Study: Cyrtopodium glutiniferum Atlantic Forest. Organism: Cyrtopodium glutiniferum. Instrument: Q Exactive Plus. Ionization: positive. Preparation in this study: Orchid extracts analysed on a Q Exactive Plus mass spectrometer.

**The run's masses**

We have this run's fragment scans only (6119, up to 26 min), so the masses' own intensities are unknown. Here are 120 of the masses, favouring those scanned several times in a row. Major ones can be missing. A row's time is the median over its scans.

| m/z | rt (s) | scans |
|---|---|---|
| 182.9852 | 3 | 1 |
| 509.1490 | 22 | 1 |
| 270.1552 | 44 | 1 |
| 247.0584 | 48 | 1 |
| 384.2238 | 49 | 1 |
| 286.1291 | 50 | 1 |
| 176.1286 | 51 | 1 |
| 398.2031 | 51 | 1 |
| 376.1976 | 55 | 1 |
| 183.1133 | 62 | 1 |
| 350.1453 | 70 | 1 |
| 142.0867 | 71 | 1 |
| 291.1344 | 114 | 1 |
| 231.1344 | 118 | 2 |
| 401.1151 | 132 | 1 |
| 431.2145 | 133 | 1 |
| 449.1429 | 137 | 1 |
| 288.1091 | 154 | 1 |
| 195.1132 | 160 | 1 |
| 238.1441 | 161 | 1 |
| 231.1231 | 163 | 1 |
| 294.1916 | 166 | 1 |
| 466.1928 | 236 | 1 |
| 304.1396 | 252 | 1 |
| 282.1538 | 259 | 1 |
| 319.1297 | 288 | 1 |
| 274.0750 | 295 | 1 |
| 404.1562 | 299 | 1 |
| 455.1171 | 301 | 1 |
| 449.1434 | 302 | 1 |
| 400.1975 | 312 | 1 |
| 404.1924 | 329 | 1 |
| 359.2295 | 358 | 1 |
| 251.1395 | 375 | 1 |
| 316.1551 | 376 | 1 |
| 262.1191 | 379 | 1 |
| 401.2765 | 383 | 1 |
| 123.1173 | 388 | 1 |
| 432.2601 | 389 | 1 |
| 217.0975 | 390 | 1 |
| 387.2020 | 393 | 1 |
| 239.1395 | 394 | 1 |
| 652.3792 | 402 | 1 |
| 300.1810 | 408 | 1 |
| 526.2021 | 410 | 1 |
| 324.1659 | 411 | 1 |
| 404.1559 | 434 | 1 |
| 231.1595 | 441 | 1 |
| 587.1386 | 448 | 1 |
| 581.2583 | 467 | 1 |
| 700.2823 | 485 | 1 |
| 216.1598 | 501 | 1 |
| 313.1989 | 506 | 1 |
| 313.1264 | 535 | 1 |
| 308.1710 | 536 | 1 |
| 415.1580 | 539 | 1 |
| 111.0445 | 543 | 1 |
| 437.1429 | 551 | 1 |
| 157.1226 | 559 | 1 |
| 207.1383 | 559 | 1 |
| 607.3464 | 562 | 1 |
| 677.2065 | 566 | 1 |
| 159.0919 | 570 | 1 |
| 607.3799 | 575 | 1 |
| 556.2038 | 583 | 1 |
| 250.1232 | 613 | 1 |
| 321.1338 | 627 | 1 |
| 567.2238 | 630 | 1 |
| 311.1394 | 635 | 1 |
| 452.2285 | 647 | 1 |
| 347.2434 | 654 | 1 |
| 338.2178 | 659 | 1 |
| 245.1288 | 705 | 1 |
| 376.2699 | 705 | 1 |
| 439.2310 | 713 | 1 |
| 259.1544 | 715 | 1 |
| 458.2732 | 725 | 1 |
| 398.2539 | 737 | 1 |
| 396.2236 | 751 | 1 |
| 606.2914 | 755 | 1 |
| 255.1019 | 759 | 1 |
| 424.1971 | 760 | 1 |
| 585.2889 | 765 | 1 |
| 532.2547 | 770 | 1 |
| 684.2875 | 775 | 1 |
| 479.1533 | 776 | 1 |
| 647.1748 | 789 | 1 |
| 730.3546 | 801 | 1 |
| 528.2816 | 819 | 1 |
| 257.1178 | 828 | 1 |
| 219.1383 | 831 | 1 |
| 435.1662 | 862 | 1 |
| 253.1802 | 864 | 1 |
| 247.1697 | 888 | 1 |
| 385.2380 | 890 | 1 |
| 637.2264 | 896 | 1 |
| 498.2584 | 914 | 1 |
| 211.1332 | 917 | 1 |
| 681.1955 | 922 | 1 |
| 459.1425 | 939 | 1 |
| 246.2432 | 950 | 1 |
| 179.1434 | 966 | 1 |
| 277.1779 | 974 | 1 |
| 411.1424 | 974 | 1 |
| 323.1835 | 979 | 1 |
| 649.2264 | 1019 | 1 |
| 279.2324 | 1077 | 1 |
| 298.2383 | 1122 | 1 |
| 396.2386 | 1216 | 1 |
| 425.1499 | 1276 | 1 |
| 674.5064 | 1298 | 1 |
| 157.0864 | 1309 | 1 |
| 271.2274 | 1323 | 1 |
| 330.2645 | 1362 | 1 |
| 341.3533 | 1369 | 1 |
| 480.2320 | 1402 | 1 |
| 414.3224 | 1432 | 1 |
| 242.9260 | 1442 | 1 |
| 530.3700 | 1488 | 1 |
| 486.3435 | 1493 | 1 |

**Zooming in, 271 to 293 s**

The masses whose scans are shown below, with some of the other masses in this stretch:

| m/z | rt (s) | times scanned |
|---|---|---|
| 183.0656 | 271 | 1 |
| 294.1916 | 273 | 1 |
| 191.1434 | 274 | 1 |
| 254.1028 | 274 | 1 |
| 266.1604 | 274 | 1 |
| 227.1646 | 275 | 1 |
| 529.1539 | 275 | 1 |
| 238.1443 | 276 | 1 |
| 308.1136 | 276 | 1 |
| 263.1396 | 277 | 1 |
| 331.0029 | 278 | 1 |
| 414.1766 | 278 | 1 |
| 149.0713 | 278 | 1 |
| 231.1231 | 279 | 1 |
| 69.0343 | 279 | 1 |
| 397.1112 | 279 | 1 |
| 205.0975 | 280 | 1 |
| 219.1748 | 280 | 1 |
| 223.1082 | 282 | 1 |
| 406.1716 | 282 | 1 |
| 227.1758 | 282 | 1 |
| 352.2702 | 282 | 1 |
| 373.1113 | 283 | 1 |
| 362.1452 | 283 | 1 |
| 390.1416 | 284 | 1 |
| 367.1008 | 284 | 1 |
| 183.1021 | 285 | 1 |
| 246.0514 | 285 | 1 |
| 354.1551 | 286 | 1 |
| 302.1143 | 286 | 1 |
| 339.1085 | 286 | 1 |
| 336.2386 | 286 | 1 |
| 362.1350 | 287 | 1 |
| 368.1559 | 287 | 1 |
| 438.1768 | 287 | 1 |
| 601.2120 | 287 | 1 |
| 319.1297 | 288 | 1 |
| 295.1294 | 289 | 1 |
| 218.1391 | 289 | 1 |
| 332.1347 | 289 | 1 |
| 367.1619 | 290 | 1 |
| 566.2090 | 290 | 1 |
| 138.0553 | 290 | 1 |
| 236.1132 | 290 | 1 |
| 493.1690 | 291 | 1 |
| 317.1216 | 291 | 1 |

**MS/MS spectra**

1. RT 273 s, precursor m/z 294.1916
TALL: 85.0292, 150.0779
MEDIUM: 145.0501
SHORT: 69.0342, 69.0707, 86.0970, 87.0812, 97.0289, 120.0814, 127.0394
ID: Ion formula probably C13H28NO6+. Confidence 0.67.
Peak assignments:
  69.0342 C4H5O+
  85.0292 C4H5O2+
  97.0289 C5H5O2+
  127.0394 C6H7O3+
  145.0501 C6H9O4+
  150.0779 C5H12NO4+ (loss of C8H16O2)

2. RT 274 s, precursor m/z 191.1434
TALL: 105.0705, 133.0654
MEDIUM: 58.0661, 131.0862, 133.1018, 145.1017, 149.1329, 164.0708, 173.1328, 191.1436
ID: The ion is C13H19O+. Confidence 1.00.
Peak assignments:
  105.0705 C8H9+ (loss of C5H10O)
  131.0862 C10H11+ (loss of C3H8O)
  133.0654 C9H9O+ (loss of C4H10)
  133.1018 C10H13+ (loss of C3H6O)
  145.1017 C11H13+ (loss of C2H6O)
  149.1329 C11H17+ (loss of C2H2O)
  173.1328 C13H17+ (loss of H2O)
  191.1436 C13H19O+ (precursor)

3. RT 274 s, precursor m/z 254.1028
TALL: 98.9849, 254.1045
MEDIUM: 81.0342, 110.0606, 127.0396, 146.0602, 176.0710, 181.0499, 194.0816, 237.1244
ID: The ion is C12H16NO5+. Confidence 0.97.
Peak assignments:
  81.0342 C5H5O+ (loss of C7H11NO4)
  110.0606 C6H8NO+ (loss of C6H8O4)
  127.0396 C6H7O3+ (loss of C6H9NO2)
  146.0602 C9H8NO+ (loss of C3H8O4)
  176.0710 C10H10NO2+ (loss of C2H6O3)
  181.0499 C9H9O4+ (loss of C3H7NO)
  194.0816 C10H12NO3+ (loss of C2H4O2)
  254.1045 C12H16NO5+ (precursor)
Chance of each structure for C12H17NO6 [M+H-H2O]+:
  7% Deidaclin, N#CC1(OC2OC(CO)C(O)C(O)C2O)C=CCC1
  5% P-aminophenyl-alpha-galactopyranoside, Nc1ccc(OC2OC(CO)C(O)C(O)C2O)cc1
  88% other

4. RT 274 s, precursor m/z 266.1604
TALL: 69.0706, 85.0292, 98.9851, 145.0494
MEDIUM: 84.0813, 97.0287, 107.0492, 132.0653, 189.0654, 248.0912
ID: Ion formula probably C11H24NO6+. Confidence 0.84.
Peak assignments:
  69.0706 C5H9+ (loss of C6H15NO6)
  84.0813 C5H10N+ (loss of C6H14O6)
  85.0292 C4H5O2+
  97.0287 C5H5O2+
  107.0492 C7H7O+
  132.0653 C5H10NO3+ (loss of C6H14O3)
  145.0494 C6H9O4+
Chance of each structure:
  6% 2-(hydroxymethyl)-6-pent-1-enoxyoxane-3,4,5-triol, CCCC=COC1OC(CO)C(O)C(O)C1O as [M+NH4]+
  6% 5-aminopentyl beta-mannopyranoside, NCCCCCOC1OC(CO)C(O)C(O)C1O as [M+H]+
  5% CC(C)=CCOC1OC(CO)C(O)C(O)C1O as [M+NH4]+
  4% 2-Methyl-2-buten-1-ol O-Glucopyranoside, CC=C(C)COC1OC(CO)C(O)C(O)C1O as [M+NH4]+
  79% other

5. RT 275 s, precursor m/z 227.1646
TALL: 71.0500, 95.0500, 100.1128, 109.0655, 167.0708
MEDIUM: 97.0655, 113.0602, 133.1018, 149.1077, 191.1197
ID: C13H23O3+; most likely C13H22O3 as [M+H]+. No structure assigned. Confidence 0.89.
Peak assignments:
  71.0500 C4H7O+ (loss of C9H16O2)
  95.0500 C6H7O+ (loss of C7H16O2)
  97.0655 C6H9O+ (loss of C7H14O2)
  109.0655 C7H9O+ (loss of C6H14O2)
  113.0602 C6H9O2+ (loss of C7H14O)
  133.1018 C10H13+

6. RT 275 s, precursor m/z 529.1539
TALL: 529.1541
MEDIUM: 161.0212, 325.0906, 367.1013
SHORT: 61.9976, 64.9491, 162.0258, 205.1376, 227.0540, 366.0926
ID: C21H30NaO14+; most likely C21H30O14 as [M+Na]+. No structure assigned. Confidence 0.99. Likely class: Organooxygen compounds.
Peak assignments:
  161.0212 C7H6NaO3+
  227.0540 C8H12NaO6+
  325.0906 C13H18NaO8+
  367.1013 C15H20NaO9+ (loss of C6H10O5)
  529.1541 C21H30NaO14+ (precursor)

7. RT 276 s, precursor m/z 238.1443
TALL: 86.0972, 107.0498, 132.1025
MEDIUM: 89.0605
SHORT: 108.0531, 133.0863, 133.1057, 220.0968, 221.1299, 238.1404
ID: C13H20NO3+; most likely C13H19NO3 as [M+H]+. No structure assigned. Confidence 0.98. Likely class: Carboxylic acids and derivatives.
Peak assignments:
  86.0972 C5H12N+ (loss of C8H8O3)
  107.0498 C7H7O+ (loss of C6H13NO2)
  132.1025 C6H14NO2+ (loss of C7H6O)

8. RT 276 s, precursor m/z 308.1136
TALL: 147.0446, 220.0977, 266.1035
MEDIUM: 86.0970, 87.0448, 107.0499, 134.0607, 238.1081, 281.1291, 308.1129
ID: The ion is C15H18NO6+. Confidence 0.92.
Peak assignments:
  86.0970 C5H12N+
  87.0448 C4H7O2+
  107.0499 C7H7O+
  134.0607 C8H8NO+ (loss of C7H10O5)
  147.0446 C9H7O2+ (loss of C6H11NO4)
  220.0977 C12H14NO3+ (loss of C3H4O3)
  238.1081 C12H16NO4+ (loss of C3H2O2)
  266.1035 C13H16NO5+ (loss of C2H2O)
  308.1129 C15H18NO6+ (precursor)

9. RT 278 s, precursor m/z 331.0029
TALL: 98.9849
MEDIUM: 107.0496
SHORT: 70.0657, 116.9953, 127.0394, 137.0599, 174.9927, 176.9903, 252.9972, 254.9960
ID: Fragments with one fitting formula: 127.0394 C6H7O3+, 107.0496 C7H7O+.

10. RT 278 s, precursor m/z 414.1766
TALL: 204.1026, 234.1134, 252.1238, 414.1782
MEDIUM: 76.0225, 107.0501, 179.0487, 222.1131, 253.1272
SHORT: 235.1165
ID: C19H28NO9+; most likely C19H27NO9 as [M+H]+. No structure assigned. Confidence 0.79.
Peak assignments:
  107.0501 C7H7O+
  204.1026 C12H14NO2+
  222.1131 C12H16NO3+ (loss of C7H12O6)
  234.1134 C13H16NO3+ (loss of C6H12O6)
  252.1238 C13H18NO4+ (loss of C6H10O5)
  414.1782 C19H28NO9+ (precursor)

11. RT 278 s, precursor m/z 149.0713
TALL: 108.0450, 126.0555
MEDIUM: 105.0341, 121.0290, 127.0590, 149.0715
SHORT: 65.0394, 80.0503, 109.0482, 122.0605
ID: Ion formula probably C8H9N2O+.

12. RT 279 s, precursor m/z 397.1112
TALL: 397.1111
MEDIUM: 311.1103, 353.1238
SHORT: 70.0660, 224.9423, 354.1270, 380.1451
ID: Precursor loses CO2 to 353.1238. Fragments with one fitting formula: 70.0660 C4H8N+. Possible markers: 70.0660 (proline immonium).

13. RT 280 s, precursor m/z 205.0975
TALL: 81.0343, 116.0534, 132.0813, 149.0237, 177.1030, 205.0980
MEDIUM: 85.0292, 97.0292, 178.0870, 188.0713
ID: Ion formula probably C11H13N2O2+. Confidence 0.86.
Peak assignments:
  81.0343 C5H5O+ (loss of C6H8N2O)
  85.0292 C4H5O2+ (loss of C7H8N2)
  97.0292 C5H5O2+ (loss of C6H8N2)
  132.0813 C9H10N+ (loss of C2H3NO2)
  177.1030 C10H13N2O+ (loss of CO)
  178.0870 C10H12NO2+ (loss of HCN)
  188.0713 C11H10NO2+ (loss of NH3)
  205.0980 C11H13N2O2+ (precursor)

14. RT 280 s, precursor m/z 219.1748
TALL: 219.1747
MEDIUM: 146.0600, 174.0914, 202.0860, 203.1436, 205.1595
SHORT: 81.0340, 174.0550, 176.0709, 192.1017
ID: The ion is C15H23O+.

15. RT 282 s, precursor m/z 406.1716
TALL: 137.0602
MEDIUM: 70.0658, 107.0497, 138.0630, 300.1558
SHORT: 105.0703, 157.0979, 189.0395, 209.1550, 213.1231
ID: C17H28NO10+; most likely C17H24O10 as [M+NH4]+. No structure assigned. Confidence 0.72.
Peak assignments:
  107.0497 C7H7O+
  137.0602 C8H9O2+

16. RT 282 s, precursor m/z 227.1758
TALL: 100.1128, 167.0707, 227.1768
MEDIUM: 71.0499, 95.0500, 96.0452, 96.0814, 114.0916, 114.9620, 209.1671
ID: Ion formula probably C12H23N2O2+. Confidence 0.84.
Peak assignments:
  71.0499 C4H7O+ (loss of C8H16N2O)
  95.0500 C6H7O+ (loss of C6H16N2O)
  96.0452 C5H6NO+ (loss of C7H17NO)
  96.0814 C6H10N+ (loss of C6H13NO2)
  100.1128 C6H14N+ (loss of C6H9NO2)
  114.0916 C6H12NO+ (loss of C6H11NO)
  227.1768 C12H23N2O2+ (precursor)

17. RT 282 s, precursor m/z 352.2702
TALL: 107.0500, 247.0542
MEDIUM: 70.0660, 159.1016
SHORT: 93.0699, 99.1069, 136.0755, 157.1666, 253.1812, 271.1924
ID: Fragments with one fitting formula: 107.0500 C7H7O+, 93.0699 C7H9+, 70.0660 C4H8N+.

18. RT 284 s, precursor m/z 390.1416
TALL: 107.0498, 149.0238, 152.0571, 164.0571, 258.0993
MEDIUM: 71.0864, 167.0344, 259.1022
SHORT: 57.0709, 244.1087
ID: [M+H]+ of C17H19N5O6; a weak lead is O=c1[nH]c(NCc2ccc(O)cc2)nc2c1ncn2C1OC(CO)C(O)C1O or something close to it. Confidence 0.52. Likely class: Purine nucleosides.
Peak assignments:
  57.0709 C4H9+
  71.0864 C5H11+
  107.0498 C7H7O+
  149.0238 C8H5O3+
  167.0344 C8H7O4+
  244.1087 C13H14N3O2+ (loss of C4H6N2O4)
  258.0993 C12H12N5O2+ (loss of C5H8O4)
Chance of each structure for C17H19N5O6 [M+H]+:
  45% O=c1[nH]c(NCc2ccc(O)cc2)nc2c1ncn2C1OC(CO)C(O)C1O
  55% other

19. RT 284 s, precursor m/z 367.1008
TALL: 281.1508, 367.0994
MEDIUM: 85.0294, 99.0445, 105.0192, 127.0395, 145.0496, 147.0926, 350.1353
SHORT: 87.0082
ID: Fragments with one fitting formula: 147.0926 C9H11N2+, 127.0395 C6H7O3+, 105.0192 C3H5O4+, 99.0445 C5H7O2+, 87.0082 C3H3O3+, 85.0294 C4H5O2+.

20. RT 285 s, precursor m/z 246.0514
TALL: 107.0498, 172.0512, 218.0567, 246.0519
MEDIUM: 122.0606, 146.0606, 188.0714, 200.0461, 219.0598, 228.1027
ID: C11H8N3O4+; most likely C11H7N3O4 as [M+H]+. No structure assigned. Confidence 0.88.
Peak assignments:
  146.0606 C9H8NO+ (loss of C2N2O3)
  172.0512 C9H6N3O+ (loss of C2H2O3)
  200.0461 C10H6N3O2+ (loss of CH2O2)
  218.0567 C10H8N3O3+ (loss of CO)
  246.0519 C11H8N3O4+ (precursor)
Chance of each structure for C11H7N3O4 [M+H]+:
  12% O=C(O)c1cc(=O)n2[nH]c(-c3ccco3)cc2n1
  88% other

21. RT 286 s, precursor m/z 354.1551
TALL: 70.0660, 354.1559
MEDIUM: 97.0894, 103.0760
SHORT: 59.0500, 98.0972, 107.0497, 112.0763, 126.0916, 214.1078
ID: The ion is C17H24NO7+. Confidence 0.93.
Peak assignments:
  59.0500 C3H7O+
  70.0660 C4H8N+
  98.0972 C6H12N+
  103.0760 C5H11O2+
  107.0497 C7H7O+
  112.0763 C6H10NO+
  126.0916 C7H12NO+
  214.1078 C10H16NO4+ (loss of C7H8O3)
  354.1559 C17H24NO7+ (precursor)

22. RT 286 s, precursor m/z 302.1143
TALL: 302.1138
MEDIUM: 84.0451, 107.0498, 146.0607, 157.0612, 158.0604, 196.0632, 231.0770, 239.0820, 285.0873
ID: The ion is C15H16N3O4+. Confidence 0.99.
Peak assignments:
  84.0451 C4H6NO+
  107.0498 C7H7O+ (loss of C8H9N3O3)
  146.0607 C9H8NO+ (loss of C6H8N2O3)
  157.0612 C6H9N2O3+ (loss of C9H7NO)
  158.0604 C10H8NO+ (loss of C5H8N2O3)
  231.0770 C12H11N2O3+ (loss of C3H5NO)
  239.0820 C14H11N2O2+ (loss of CH5NO2)
  302.1138 C15H16N3O4+ (precursor)

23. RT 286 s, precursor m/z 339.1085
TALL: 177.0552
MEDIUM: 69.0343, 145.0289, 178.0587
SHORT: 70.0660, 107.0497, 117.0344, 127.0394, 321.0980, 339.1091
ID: The ion is C16H19O8+. Confidence 0.99. Likely class: Cinnamic acids and derivatives.
Peak assignments:
  69.0343 C4H5O+
  107.0497 C7H7O+
  117.0344 C8H5O+
  127.0394 C6H7O3+
  145.0289 C9H5O2+ (loss of C7H14O6)
  177.0552 C10H9O3+ (loss of C6H10O5)
  321.0980 C16H17O7+ (loss of H2O)
  339.1091 C16H19O8+ (precursor)

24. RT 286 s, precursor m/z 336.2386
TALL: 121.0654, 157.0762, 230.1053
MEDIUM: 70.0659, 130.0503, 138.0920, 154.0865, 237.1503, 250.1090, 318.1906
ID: Fragments with one fitting formula: 130.0503 C5H8NO3+, 121.0654 C8H9O+, 70.0659 C4H8N+. Possible markers: 70.0659 (proline immonium).

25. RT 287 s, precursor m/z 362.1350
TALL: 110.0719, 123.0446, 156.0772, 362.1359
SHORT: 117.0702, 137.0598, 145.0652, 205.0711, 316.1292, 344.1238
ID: C17H20N3O6+; most likely C17H19N3O6 as [M+H]+. No structure assigned. Confidence 0.98. Likely class: Carboxylic acids and derivatives.
Peak assignments:
  110.0719 C5H8N3+
  117.0702 C9H9+
  123.0446 C7H7O2+
  137.0598 C8H9O2+
  145.0652 C10H9O+
  156.0772 C6H10N3O2+
  205.0711 C8H13O6+ (loss of C9H7N3)
  362.1359 C17H20N3O6+ (precursor)

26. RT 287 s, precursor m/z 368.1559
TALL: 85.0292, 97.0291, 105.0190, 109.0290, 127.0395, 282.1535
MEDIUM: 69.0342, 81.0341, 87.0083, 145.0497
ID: C14H26NO10+; most likely C14H22O10 as [M+NH4]+. No structure assigned. Confidence 0.96.
Peak assignments:
  69.0342 C4H5O+
  81.0341 C5H5O+
  85.0292 C4H5O2+
  87.0083 C3H3O3+
  97.0291 C5H5O2+
  105.0190 C3H5O4+
  109.0290 C6H5O2+
  127.0395 C6H7O3+
  145.0497 C6H9O4+

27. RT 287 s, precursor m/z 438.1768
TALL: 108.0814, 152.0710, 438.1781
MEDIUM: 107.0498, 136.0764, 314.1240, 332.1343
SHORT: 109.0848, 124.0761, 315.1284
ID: Ion formula probably C21H28NO9+. Confidence 0.83.
Peak assignments:
  107.0498 C7H7O+
  108.0814 C7H10N+
  124.0761 C7H10NO+
  136.0764 C8H10NO+
  152.0710 C8H10NO2+
  438.1781 C21H28NO9+ (precursor)

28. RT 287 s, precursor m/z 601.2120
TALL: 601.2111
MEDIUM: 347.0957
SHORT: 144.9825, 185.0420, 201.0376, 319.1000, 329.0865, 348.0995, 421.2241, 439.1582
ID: C25H38NaO15+; most likely C25H38O15 as [M+Na]+. No structure assigned. Confidence 0.90.
Peak assignments:
  201.0376 C6H10NaO6+
  329.0865 C12H18NaO9+
  347.0957 C12H20NaO10+
  421.2241 C23H33O7+ (loss of C2H5NaO8)
  601.2111 C25H38NaO15+ (precursor)

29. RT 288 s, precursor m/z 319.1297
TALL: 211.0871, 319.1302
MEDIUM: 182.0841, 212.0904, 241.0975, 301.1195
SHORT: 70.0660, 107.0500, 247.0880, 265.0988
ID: C16H19N2O5+; most likely C16H18N2O5 as [M+H]+. No structure assigned. Confidence 0.95.
Peak assignments:
  70.0660 C4H8N+
  107.0500 C7H7O+
  182.0841 C12H10N2+•
  211.0871 C13H11N2O+ (loss of C3H8O4)
  247.0880 C16H11N2O+
  265.0988 C16H13N2O2+ (loss of 3 H2O)
  301.1195 C16H17N2O4+ (loss of H2O)
  319.1302 C16H19N2O5+ (precursor)
Chance of each structure for C16H18N2O5 [M+H]+:
  8% 1-(1H-benzo[f]benzimidazol-2-yl)pentane-1,2,3,4,5-pentol, OCC(O)C(O)C(O)C(O)c1nc2cc3ccccc3cc2[nH]1
  6% 1-(1H-perimidin-2-yl)pentane-1,2,3,4,5-pentol, OCC(O)C(O)C(O)C(O)C1=Nc2cccc3cccc(c23)N1
  5% 1-(9H-pyrido[3,4-b]indol-1-yl)pentane-1,2,3,4,5-pentol, OCC(O)C(O)C(O)C(O)c1nccc2c1[nH]c1ccccc12 (in silico)
  4% OCc1cc2c([nH]c3ccccc32)c(C(O)C(O)C(O)CO)n1
  77% other

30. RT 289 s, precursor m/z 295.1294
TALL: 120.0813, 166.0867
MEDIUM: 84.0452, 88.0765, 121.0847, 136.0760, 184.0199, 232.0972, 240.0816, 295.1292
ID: Tentative: Glutamylphenylalanine (C14H18N2O5, [M+H]+), NC(CCC(=O)NC(Cc1ccccc1)C(=O)O)C(=O)O, or a close isomer. Belongs to Organic acids and derivatives / Carboxylic acids and derivatives.
Peak assignments:
  84.0452 C4H6NO+
  120.0813 C8H10N+ (loss of C6H9NO5)
  166.0867 C9H12NO2+ (loss of C5H7NO3)
  232.0972 C13H14NO3+ (loss of CH5NO2)
  295.1292 C14H19N2O5+ (precursor)

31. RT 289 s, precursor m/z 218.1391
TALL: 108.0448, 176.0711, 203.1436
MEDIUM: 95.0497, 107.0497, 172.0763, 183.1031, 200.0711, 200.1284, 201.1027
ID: Ion formula probably C10H20NO4+.

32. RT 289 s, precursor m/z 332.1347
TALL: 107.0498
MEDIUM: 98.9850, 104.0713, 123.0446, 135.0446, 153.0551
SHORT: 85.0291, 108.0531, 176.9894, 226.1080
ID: C14H22NO8+; most likely C14H18O8 as [M+NH4]+. No structure assigned. Confidence 0.98.
Peak assignments:
  85.0291 C4H5O2+
  107.0498 C7H7O+
  123.0446 C7H7O2+
  135.0446 C8H7O2+ (loss of C6H15NO6)
  153.0551 C8H9O3+ (loss of C6H13NO5)
  226.1080 C11H16NO4+ (loss of C3H6O4)

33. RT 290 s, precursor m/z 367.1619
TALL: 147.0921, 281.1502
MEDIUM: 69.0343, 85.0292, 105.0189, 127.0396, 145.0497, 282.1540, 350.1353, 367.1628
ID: C16H23N4O6+; most likely C16H22N4O6 as [M+H]+. No structure assigned. Confidence 0.87.
Peak assignments:
  69.0343 C4H5O+
  85.0292 C4H5O2+
  105.0189 C3H5O4+
  127.0396 C6H7O3+
  145.0497 C6H9O4+
  147.0921 C9H11N2+
  281.1502 C14H21N2O4+ (loss of C2H2N2O2)
  367.1628 C16H23N4O6+ (precursor)

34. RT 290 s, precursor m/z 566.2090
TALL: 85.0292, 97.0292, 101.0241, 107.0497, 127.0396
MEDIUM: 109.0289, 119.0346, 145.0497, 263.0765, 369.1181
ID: C23H36NO15+; most likely C23H32O15 as [M+NH4]+. No structure assigned. Confidence 0.98.
Peak assignments:
  85.0292 C4H5O2+
  97.0292 C5H5O2+
  101.0241 C4H5O3+
  107.0497 C7H7O+
  109.0289 C6H5O2+
  119.0346 C4H7O4+
  127.0396 C6H7O3+
  145.0497 C6H9O4+

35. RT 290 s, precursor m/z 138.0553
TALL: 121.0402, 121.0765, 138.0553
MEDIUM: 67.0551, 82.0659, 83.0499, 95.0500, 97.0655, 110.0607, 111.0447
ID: Ion formula probably C7H8NO2+.

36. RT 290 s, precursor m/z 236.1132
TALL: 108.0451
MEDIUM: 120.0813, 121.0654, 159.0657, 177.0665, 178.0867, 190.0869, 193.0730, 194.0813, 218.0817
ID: Ion formula probably C9H18NO6+. Confidence 0.86.
Peak assignments:
  108.0451 C6H6NO+
  120.0813 C8H10N+
  121.0654 C8H9O+
  159.0657 C7H11O4+ (loss of C2H7NO2)
Chance of each structure for C9H14O6 [M+NH4]+:
  14% triacetin, CC(=O)OCC(COC(C)=O)OC(C)=O
  86% other

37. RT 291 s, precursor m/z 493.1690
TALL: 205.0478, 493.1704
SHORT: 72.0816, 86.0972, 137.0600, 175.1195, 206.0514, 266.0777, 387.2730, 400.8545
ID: C22H30NaO11+; most likely C22H30O11 as [M+Na]+. No structure assigned. Confidence 0.94.
Peak assignments:
  205.0478 C9H10NaO4+
  266.0777 C11H15NaO6+•
  493.1704 C22H30NaO11+ (precursor)
Chance of each structure for C22H30O11 [M+Na]+:
  18% COc1cc(C(O)C(CO)Oc2c(OC)cc(C(O)C(O)CO)cc2OC)cc(OC)c1O (in silico)
  82% other

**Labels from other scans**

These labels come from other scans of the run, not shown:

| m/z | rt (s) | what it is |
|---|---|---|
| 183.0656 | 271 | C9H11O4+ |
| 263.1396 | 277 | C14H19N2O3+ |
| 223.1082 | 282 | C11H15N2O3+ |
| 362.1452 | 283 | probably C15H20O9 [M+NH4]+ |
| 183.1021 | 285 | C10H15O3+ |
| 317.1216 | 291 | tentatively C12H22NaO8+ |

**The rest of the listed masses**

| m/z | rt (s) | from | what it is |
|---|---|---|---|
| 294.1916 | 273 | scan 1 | tentatively C13H28NO6+ |
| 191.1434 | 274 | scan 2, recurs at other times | C13H19O+ (perhaps background, or a peak's tail) |
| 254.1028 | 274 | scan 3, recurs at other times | C12H16NO5+ (perhaps background, or a peak's tail) |
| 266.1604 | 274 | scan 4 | tentatively C11H24NO6+ |
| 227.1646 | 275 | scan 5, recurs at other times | probably C13H22O3 [M+H]+ (perhaps background, or a peak's tail) |
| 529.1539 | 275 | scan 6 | probably C21H30O14 [M+Na]+ |
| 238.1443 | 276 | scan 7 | probably C13H19NO3 [M+H]+ |
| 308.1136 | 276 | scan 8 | C15H18NO6+ |
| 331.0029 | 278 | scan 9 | not assigned |
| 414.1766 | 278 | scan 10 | probably C19H27NO9 [M+H]+ |
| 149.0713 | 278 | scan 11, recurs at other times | tentatively C8H9N2O+ (perhaps background, or a peak's tail) |
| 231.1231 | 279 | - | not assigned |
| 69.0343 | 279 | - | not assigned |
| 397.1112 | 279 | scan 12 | not assigned |
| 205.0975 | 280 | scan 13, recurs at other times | tentatively C11H13N2O2+ (perhaps background, or a peak's tail) |
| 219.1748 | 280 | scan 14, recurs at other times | probably C15H23O+ (perhaps background, or a peak's tail) |
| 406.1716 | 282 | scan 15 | probably C17H24O10 [M+NH4]+ |
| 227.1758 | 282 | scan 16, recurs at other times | tentatively C12H23N2O2+ (perhaps background, or a peak's tail) |
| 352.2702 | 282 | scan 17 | not assigned |
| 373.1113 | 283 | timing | probably [M+Na]+ of the molecule that gives 368.1559 (C14H22O10) |
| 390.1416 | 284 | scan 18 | tentatively O=c1[nH]c(NCc2ccc(O)cc2)nc2c1ncn2C1OC(CO)C(O)C1O or an isomer, C17H19N5O6 [M+H]+ |
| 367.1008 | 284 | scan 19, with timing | probably [M+Na]+ of the molecule that gives 362.1452 (C15H20O9) |
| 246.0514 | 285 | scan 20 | probably C11H7N3O4 [M+H]+ |
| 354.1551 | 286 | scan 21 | C17H24NO7+ |
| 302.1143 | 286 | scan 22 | C15H16N3O4+ |
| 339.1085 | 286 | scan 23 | C16H19O8+ |
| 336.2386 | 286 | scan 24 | not assigned |
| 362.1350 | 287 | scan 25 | probably C17H19N3O6 [M+H]+ |
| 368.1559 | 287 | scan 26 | probably C14H22O10 [M+NH4]+ |
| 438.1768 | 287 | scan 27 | tentatively C21H28NO9+ |
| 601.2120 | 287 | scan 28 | probably C25H38O15 [M+Na]+ |
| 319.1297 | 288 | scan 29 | probably C16H18N2O5 [M+H]+ |
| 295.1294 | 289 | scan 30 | tentatively Glutamylphenylalanine or an isomer, C14H18N2O5 [M+H]+ |
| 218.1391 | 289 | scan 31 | tentatively C10H20NO4+ |
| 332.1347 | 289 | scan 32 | probably C14H18O8 [M+NH4]+ |
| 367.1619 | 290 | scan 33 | probably C16H22N4O6 [M+H]+ |
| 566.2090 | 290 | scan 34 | probably C23H32O15 [M+NH4]+ |
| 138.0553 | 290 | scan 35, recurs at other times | tentatively C7H8NO2+ (perhaps background, or a peak's tail) |
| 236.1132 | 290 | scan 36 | tentatively C9H18NO6+ |
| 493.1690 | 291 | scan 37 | probably C22H30O11 [M+Na]+ |

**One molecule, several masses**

- At 283 s, 2 masses probably come from one molecule, C15H20O9: 362.1452 [M+NH4]+ and 367.1008 [M+Na]+.
- At 287 s, 2 masses probably come from one molecule, C14H22O10: 368.1559 [M+NH4]+ and 373.1113 [M+Na]+.